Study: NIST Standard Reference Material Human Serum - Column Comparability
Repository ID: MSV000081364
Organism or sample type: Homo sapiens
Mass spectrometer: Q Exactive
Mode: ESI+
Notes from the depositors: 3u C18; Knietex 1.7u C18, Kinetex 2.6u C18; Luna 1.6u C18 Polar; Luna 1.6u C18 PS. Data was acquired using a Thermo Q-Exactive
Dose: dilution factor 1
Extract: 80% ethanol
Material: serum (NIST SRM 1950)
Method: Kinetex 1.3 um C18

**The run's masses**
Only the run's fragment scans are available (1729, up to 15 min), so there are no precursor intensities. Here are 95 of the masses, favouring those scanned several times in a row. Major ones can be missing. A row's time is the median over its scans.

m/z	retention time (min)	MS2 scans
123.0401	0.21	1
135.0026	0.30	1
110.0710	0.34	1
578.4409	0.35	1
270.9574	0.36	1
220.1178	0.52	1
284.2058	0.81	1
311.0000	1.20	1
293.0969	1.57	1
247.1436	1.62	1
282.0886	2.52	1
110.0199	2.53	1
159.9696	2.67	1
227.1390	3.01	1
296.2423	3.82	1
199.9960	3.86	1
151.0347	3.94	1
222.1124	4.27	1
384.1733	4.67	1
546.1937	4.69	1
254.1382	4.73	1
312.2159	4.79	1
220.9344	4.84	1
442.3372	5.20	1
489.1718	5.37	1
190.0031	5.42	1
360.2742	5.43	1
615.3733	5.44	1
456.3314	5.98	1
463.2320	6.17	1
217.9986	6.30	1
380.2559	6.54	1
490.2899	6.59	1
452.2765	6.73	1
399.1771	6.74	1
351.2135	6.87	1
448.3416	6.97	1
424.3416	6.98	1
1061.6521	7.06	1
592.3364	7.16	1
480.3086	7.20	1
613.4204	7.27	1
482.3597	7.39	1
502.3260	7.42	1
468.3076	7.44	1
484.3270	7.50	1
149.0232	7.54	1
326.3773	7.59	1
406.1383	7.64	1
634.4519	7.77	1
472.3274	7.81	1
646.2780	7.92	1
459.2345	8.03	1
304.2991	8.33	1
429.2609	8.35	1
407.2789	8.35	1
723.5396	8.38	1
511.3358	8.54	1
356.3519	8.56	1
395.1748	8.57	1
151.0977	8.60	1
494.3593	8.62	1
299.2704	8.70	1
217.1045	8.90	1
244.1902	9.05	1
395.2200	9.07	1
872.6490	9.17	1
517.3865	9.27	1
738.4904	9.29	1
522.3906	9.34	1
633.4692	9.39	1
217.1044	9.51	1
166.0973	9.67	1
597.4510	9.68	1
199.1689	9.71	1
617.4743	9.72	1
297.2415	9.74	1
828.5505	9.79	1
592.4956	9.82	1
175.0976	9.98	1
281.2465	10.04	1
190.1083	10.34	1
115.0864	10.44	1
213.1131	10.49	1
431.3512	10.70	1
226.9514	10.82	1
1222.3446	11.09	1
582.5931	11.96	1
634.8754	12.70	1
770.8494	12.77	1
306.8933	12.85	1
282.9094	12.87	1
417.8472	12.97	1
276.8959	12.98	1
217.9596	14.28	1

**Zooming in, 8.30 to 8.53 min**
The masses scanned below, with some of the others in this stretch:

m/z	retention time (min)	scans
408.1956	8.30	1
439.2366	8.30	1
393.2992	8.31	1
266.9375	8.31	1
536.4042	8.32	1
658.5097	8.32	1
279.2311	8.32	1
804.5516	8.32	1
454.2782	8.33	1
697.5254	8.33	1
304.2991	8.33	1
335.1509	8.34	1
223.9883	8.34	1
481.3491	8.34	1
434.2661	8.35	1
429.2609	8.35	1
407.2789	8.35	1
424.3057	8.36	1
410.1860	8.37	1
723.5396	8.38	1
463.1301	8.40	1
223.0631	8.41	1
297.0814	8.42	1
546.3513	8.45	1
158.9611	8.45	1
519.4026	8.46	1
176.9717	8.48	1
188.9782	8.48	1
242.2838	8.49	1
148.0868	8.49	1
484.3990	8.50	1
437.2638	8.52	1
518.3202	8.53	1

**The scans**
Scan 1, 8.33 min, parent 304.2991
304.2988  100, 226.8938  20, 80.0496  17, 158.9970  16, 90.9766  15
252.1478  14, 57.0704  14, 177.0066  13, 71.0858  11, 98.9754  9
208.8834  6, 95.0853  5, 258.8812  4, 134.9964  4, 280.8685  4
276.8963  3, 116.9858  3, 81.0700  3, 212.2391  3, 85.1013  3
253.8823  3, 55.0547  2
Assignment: Best ion formula, uncertain: C21H38N+.

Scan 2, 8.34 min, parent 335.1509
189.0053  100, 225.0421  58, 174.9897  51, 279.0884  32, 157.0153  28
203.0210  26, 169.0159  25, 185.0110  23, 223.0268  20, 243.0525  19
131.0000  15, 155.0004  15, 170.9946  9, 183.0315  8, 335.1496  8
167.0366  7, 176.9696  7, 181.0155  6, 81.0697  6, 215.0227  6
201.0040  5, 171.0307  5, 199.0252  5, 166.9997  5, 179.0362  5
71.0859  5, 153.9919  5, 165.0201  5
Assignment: Reads as nickel adduct ion (NiC16H27N3O+). Confidence 0.84.

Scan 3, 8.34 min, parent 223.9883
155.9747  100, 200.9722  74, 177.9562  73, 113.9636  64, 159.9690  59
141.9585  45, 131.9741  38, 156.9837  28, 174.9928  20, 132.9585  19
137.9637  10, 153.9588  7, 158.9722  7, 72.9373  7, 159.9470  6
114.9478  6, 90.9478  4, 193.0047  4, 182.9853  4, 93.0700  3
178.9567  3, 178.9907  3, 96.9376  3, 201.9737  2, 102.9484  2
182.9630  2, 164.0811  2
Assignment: Reads as inorganic or metal-containing ion. Confidence 0.80.

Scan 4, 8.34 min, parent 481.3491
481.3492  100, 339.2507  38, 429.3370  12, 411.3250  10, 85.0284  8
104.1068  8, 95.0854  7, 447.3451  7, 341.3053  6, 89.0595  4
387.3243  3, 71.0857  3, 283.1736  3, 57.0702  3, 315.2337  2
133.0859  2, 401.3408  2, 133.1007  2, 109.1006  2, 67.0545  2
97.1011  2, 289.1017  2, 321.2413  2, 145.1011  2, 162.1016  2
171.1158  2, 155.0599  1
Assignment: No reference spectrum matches. No formula scored well. By mass alone: 133.1007 C10H13+, 133.0859 C6H13O3+, 109.1006 C8H13+, 104.1068 C5H14NO+, 95.0854 C7H11+, 89.0595 C4H9O2+, 85.0284 C4H5O2+, 71.0857 C5H11+, 67.0545 C5H7+, 57.0702 C4H9+. Commonly read as 104.1068 (choline), though other structures fit.

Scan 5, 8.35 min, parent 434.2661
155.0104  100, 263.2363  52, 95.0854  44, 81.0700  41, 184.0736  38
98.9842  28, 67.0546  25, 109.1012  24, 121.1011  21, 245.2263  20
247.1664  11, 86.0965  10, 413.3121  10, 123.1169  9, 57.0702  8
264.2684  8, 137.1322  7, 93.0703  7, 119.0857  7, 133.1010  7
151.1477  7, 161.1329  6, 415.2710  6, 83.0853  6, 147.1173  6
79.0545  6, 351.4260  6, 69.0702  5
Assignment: Best ion formula, uncertain: C21H41NO6P+. Confidence 0.53.
Annotated peaks: 57.0702 C4H9+ | 67.0546 C5H7+ | 69.0702 C5H9+ | 79.0545 C6H7+ | 81.0700 C6H9+ | 83.0853 C6H11+ | 93.0703 C7H9+ | 95.0854 C7H11+ | 98.9842 H4O4P+ | 109.1012 C8H13+ | 119.0857 C9H11+ | 121.1011 C9H13+ | 123.1169 C9H15+ | 133.1010 C10H13+ | 137.1322 C10H17+ | 147.1173 C11H15+ | 151.1477 C11H19+ | 155.0104 C3H8O5P+ | 161.1329 C12H17+ | 184.0736 C5H15NO4P+ | 245.2263 C18H29+ | 263.2363 C18H31O+ | 264.2684 C18H34N+

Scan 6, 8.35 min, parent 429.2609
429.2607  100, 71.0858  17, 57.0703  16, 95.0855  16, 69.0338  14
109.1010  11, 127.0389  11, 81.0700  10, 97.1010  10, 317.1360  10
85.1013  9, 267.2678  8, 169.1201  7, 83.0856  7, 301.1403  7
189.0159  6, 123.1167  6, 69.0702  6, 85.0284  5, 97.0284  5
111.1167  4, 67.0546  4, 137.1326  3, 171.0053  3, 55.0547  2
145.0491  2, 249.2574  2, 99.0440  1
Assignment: C24H38NaO5+; most likely C24H38O5 as [M+Na]+. No structure assigned. Confidence 0.96.
Annotated peaks: 55.0547 C4H7+ | 57.0703 C4H9+ | 67.0546 C5H7+ | 69.0338 C4H5O+ | 69.0702 C5H9+ | 71.0858 C5H11+ | 81.0700 C6H9+ | 83.0856 C6H11+ | 85.0284 C4H5O2+ | 85.1013 C6H13+ | 95.0855 C7H11+ | 97.0284 C5H5O2+ | 97.1010 C7H13+ | 99.0440 C5H7O2+ | 109.1010 C8H13+ | 111.1167 C8H15+ | 123.1167 C9H15+ | 127.0389 C6H7O3+ | 137.1326 C10H17+ | 145.0491 C6H9O4+ | 169.1201 C8H18NaO2+ | 189.0159 C8H6NaO4+ | 249.2574 C18H33+ | 267.2678 C18H35O+ | 301.1403 C16H22NaO4+ | 317.1360 C16H22NaO5+ | 429.2607 C24H38NaO5+ (precursor)

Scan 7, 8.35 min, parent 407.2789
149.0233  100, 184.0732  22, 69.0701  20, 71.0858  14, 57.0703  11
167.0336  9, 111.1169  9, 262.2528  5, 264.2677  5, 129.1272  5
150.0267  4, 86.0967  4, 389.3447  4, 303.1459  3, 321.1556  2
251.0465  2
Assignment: Comes out with scan 6, and together they fit one molecule, C24H38O5, as [M+Na]+ there and [M+H]+ here. That would make the ion C24H39O5+.
Annotated peaks: 57.0703 C4H9+ | 69.0701 C5H9+ | 71.0858 C5H11+ | 111.1169 C8H15+ | 129.1272 C8H17O+ | 149.0233 C8H5O3+ | 167.0336 C8H7O4+

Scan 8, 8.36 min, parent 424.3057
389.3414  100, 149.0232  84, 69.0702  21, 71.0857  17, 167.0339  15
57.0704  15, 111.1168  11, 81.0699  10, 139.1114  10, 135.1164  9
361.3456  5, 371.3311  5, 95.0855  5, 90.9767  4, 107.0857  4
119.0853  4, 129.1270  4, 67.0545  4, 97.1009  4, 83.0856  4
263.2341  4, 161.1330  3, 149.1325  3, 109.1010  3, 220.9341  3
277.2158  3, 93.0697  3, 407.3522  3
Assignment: Elutes with scan 6, and the two masses fit one molecule, C24H38O5, as [M+Na]+ there and [M+NH4]+ here. So this ion is probably C24H42NO5+.
Annotated peaks: 57.0704 C4H9+ | 69.0702 C5H9+ | 71.0857 C5H11+ | 81.0699 C6H9+ | 95.0855 C7H11+ | 107.0857 C8H11+ | 111.1168 C8H15+ | 119.0853 C9H11+ | 129.1270 C8H17O+ | 135.1164 C10H15+ | 139.1114 C9H15O+ | 149.0232 C8H5O3+ | 167.0339 C8H7O4+

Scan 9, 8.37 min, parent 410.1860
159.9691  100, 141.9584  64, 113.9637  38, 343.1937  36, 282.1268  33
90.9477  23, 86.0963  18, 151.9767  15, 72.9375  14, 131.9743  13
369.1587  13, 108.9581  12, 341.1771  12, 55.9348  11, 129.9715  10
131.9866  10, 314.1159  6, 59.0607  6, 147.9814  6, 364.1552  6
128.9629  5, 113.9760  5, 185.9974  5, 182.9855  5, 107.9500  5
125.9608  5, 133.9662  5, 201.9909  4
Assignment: Reads as iron adduct ion (FeC18H39O4Cl+). Confidence 0.80.

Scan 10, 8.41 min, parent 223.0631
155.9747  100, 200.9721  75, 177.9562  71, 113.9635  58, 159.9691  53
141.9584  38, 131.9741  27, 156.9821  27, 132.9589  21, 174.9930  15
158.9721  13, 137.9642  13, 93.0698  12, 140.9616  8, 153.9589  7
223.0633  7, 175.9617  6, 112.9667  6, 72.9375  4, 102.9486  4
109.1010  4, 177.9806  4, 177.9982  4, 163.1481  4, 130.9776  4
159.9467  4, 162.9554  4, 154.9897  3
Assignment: Reads as inorganic or metal-containing ion. Confidence 0.80.

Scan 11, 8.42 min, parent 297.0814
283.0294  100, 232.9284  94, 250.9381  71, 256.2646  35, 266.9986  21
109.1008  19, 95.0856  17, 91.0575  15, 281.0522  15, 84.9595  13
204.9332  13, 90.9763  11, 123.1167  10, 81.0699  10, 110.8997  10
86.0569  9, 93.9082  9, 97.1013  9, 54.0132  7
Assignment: Reads as metal adduct ion. A better scan would help confirm this. Confidence 0.71.

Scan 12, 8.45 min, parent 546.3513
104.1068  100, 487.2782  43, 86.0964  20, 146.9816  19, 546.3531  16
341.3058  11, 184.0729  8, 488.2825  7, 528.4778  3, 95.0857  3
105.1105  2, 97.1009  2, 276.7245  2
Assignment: C26H54NNaO7P+; most likely C26H54NO7P as [M+Na]+. No structure assigned. Confidence 0.97.
Annotated peaks: 86.0964 C5H12N+ | 104.1068 C5H14NO+ | 146.9816 C2H5NaO4P+ | 341.3058 C21H41O3+ | 487.2782 C23H45NaO7P+ (C3H9N lost) | 546.3531 C26H54NNaO7P+ (precursor)

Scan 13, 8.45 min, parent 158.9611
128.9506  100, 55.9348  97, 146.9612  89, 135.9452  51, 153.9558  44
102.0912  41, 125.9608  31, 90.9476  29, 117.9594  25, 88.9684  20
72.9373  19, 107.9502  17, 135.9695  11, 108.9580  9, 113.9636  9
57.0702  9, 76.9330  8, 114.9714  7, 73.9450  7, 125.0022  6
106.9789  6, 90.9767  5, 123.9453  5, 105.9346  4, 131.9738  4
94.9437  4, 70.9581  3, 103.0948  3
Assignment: Reads as inorganic or metal-containing ion. Confidence 0.80.

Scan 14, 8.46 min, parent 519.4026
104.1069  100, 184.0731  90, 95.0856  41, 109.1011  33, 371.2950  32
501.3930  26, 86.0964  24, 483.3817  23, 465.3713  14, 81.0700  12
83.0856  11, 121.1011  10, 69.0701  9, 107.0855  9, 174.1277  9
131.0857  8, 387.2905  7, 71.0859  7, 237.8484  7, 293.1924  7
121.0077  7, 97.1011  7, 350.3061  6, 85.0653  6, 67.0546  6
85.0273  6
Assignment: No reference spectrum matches. No formula scored well. Neutral losses: H2O to 501.3930, 2 H2O to 483.3817, 3 H2O to 465.3713. By mass alone: 174.1277 C12H16N+, 131.0857 C10H11+, 121.1011 C9H13+, 109.1011 C8H13+, 107.0855 C8H11+, 104.1069 C5H14NO+, 97.1011 C7H13+, 95.0856 C7H11+, 86.0964 C5H12N+, 85.0653 C5H9O+, 83.0856 C6H11+, 81.0700 C6H9+, 71.0859 C5H11+, 69.0701 C5H9+, 67.0546 C5H7+. Commonly read as 104.1069 (choline), though other structures fit.

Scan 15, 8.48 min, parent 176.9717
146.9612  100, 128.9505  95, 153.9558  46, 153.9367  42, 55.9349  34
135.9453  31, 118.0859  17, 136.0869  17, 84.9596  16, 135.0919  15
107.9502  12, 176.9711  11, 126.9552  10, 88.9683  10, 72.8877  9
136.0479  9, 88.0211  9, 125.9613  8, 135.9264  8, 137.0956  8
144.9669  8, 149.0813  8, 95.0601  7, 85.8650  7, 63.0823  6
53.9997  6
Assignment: Reads as inorganic or metal-containing ion. Confidence 0.80.

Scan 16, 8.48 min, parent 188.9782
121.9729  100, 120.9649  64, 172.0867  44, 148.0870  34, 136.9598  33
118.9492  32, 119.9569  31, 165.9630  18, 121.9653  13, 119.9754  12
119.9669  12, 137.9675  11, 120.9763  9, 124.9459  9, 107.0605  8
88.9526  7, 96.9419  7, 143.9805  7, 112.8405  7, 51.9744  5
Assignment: Reads as inorganic or metal-containing ion. Confidence 0.80.

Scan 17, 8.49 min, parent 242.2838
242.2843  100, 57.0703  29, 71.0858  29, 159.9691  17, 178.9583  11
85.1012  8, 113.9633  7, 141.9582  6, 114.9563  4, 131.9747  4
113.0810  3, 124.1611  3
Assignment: Composition C16H36N+; not identified further. Confidence 1.00.
Annotated peaks: 57.0703 C4H9+ | 71.0858 C5H11+ | 85.1012 C6H13+ | 242.2843 C16H36N+ (precursor)

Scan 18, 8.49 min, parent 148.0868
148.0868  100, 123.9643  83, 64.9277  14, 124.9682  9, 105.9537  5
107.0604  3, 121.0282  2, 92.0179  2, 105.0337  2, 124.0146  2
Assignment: Best ion formula, uncertain: C8H10N3+. A better scan would help confirm this.

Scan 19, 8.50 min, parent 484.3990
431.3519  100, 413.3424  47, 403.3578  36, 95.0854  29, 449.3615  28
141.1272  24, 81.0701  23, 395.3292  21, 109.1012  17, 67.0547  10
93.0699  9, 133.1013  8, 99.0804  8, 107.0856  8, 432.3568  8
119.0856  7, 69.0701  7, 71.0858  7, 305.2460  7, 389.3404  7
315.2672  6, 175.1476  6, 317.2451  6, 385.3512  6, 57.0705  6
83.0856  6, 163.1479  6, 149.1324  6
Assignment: Best ion formula, uncertain: C28H54NO5+. Confidence 0.90.
Annotated peaks: 57.0705 C4H9+ | 67.0547 C5H7+ | 69.0701 C5H9+ | 71.0858 C5H11+ | 81.0701 C6H9+ | 83.0856 C6H11+ | 93.0699 C7H9+ | 95.0854 C7H11+ | 99.0804 C6H11O+ | 107.0856 C8H11+ | 109.1012 C8H13+ | 119.0856 C9H11+ | 133.1013 C10H13+ | 141.1272 C9H17O+ | 149.1324 C11H17+ | 163.1479 C12H19+ | 175.1476 C13H19+ | 389.3404 C26H45O2+ | 395.3292 C28H43O+ | 403.3578 C27H47O2+ | 413.3424 C28H45O2+ | 431.3519 C28H47O3+ (2 H2O + NH3 lost) | 449.3615 C28H49O4+ (H2O + NH3 lost)

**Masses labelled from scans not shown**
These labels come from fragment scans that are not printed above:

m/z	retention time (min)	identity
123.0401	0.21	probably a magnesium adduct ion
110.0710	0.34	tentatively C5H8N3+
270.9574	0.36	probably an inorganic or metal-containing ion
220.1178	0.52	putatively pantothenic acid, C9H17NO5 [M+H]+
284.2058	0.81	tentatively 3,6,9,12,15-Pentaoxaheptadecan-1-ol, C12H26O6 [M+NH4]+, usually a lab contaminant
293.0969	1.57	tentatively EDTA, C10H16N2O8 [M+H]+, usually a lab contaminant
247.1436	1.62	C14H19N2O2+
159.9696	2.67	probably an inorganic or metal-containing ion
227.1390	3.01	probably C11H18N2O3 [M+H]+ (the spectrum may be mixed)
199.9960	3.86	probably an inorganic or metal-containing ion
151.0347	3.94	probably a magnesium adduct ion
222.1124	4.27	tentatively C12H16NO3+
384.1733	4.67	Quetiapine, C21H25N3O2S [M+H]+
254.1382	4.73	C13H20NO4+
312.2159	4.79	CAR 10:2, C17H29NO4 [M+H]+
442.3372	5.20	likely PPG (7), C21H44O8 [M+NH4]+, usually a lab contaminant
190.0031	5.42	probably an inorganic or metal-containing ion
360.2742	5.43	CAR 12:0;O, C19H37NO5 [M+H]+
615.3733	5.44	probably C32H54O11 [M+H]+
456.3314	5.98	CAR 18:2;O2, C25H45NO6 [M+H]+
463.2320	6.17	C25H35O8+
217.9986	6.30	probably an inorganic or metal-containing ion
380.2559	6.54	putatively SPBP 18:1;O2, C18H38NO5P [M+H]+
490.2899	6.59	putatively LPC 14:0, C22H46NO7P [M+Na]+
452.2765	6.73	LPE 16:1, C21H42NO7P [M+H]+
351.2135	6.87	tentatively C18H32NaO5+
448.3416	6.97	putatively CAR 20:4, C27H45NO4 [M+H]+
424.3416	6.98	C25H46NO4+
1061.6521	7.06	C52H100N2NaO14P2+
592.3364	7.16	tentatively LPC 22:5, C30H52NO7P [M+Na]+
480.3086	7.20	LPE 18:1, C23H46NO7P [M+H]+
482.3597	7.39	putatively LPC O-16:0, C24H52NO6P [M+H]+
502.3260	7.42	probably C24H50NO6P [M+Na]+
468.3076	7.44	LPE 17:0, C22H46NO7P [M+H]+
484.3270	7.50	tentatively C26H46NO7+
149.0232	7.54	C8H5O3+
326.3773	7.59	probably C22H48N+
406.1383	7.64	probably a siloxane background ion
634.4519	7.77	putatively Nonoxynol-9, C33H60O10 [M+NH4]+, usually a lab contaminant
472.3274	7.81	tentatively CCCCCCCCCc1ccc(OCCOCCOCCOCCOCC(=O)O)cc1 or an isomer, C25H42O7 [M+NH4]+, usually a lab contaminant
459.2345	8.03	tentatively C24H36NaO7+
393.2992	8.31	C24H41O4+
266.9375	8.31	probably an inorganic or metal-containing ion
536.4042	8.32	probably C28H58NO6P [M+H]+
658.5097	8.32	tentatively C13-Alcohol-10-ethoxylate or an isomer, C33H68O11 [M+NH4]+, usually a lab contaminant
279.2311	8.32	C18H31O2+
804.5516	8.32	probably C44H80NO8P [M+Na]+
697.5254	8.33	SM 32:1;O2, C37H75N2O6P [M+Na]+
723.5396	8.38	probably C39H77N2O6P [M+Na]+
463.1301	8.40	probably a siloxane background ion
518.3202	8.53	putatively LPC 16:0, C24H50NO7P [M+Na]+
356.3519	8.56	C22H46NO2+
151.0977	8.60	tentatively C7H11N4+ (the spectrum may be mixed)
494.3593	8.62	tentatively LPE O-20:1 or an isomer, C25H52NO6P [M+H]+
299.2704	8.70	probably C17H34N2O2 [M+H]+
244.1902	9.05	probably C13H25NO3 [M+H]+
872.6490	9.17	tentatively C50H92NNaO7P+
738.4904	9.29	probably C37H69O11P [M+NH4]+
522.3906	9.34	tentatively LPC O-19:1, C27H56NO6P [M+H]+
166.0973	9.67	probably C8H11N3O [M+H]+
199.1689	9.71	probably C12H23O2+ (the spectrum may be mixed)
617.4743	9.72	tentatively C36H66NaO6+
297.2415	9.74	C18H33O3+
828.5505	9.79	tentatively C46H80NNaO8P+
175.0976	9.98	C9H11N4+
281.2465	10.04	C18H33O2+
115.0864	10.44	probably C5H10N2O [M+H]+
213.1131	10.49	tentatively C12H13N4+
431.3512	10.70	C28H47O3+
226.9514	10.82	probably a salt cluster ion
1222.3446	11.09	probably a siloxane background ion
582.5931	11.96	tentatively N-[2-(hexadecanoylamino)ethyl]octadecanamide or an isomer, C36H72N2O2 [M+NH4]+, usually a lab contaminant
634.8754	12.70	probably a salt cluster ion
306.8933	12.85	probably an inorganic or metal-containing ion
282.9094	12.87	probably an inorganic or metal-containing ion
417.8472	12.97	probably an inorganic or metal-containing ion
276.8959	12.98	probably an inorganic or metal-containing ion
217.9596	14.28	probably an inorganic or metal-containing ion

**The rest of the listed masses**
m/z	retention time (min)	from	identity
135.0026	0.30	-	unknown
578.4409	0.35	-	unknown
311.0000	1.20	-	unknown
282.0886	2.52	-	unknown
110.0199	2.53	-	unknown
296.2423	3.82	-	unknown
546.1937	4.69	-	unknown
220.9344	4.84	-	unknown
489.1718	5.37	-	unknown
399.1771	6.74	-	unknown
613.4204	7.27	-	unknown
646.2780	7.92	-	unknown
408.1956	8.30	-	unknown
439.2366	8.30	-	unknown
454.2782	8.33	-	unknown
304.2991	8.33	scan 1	tentatively C21H38N+
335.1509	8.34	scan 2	probably a nickel adduct ion
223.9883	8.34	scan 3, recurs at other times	probably an inorganic or metal-containing ion (perhaps background, or a peak's tail)
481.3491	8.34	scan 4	unknown
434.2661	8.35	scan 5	tentatively C21H41NO6P+
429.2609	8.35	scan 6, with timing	probably [M+Na]+ of the molecule that gives 407.2789 (C24H38O5)
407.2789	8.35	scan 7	probably C24H38O5 [M+H]+
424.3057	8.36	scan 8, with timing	probably [M+NH4]+ of the molecule that gives 407.2789 (C24H38O5)
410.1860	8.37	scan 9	probably an iron adduct ion
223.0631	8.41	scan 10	probably an inorganic or metal-containing ion
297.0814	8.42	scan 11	probably a metal adduct ion
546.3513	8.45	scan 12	probably C26H54NO7P [M+Na]+
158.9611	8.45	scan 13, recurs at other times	probably an inorganic or metal-containing ion (perhaps background, or a peak's tail)
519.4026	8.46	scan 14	unknown
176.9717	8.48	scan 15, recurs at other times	probably an inorganic or metal-containing ion (perhaps background, or a peak's tail)
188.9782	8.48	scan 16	probably an inorganic or metal-containing ion
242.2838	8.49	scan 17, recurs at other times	C16H36N+ (perhaps background, or a peak's tail)
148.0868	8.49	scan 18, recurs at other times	tentatively C8H10N3+ (perhaps background, or a peak's tail)
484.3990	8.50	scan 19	tentatively C28H54NO5+
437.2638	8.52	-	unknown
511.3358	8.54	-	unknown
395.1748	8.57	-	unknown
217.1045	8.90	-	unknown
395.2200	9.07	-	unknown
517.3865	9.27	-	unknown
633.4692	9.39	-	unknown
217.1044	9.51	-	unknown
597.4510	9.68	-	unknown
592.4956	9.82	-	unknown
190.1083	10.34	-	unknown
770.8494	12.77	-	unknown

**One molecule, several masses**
- At 8.35 min, 3 masses probably come from one molecule, C24H38O5: 407.2789 [M+H]+, 429.2609 [M+Na]+ and 424.3057 [M+NH4]+.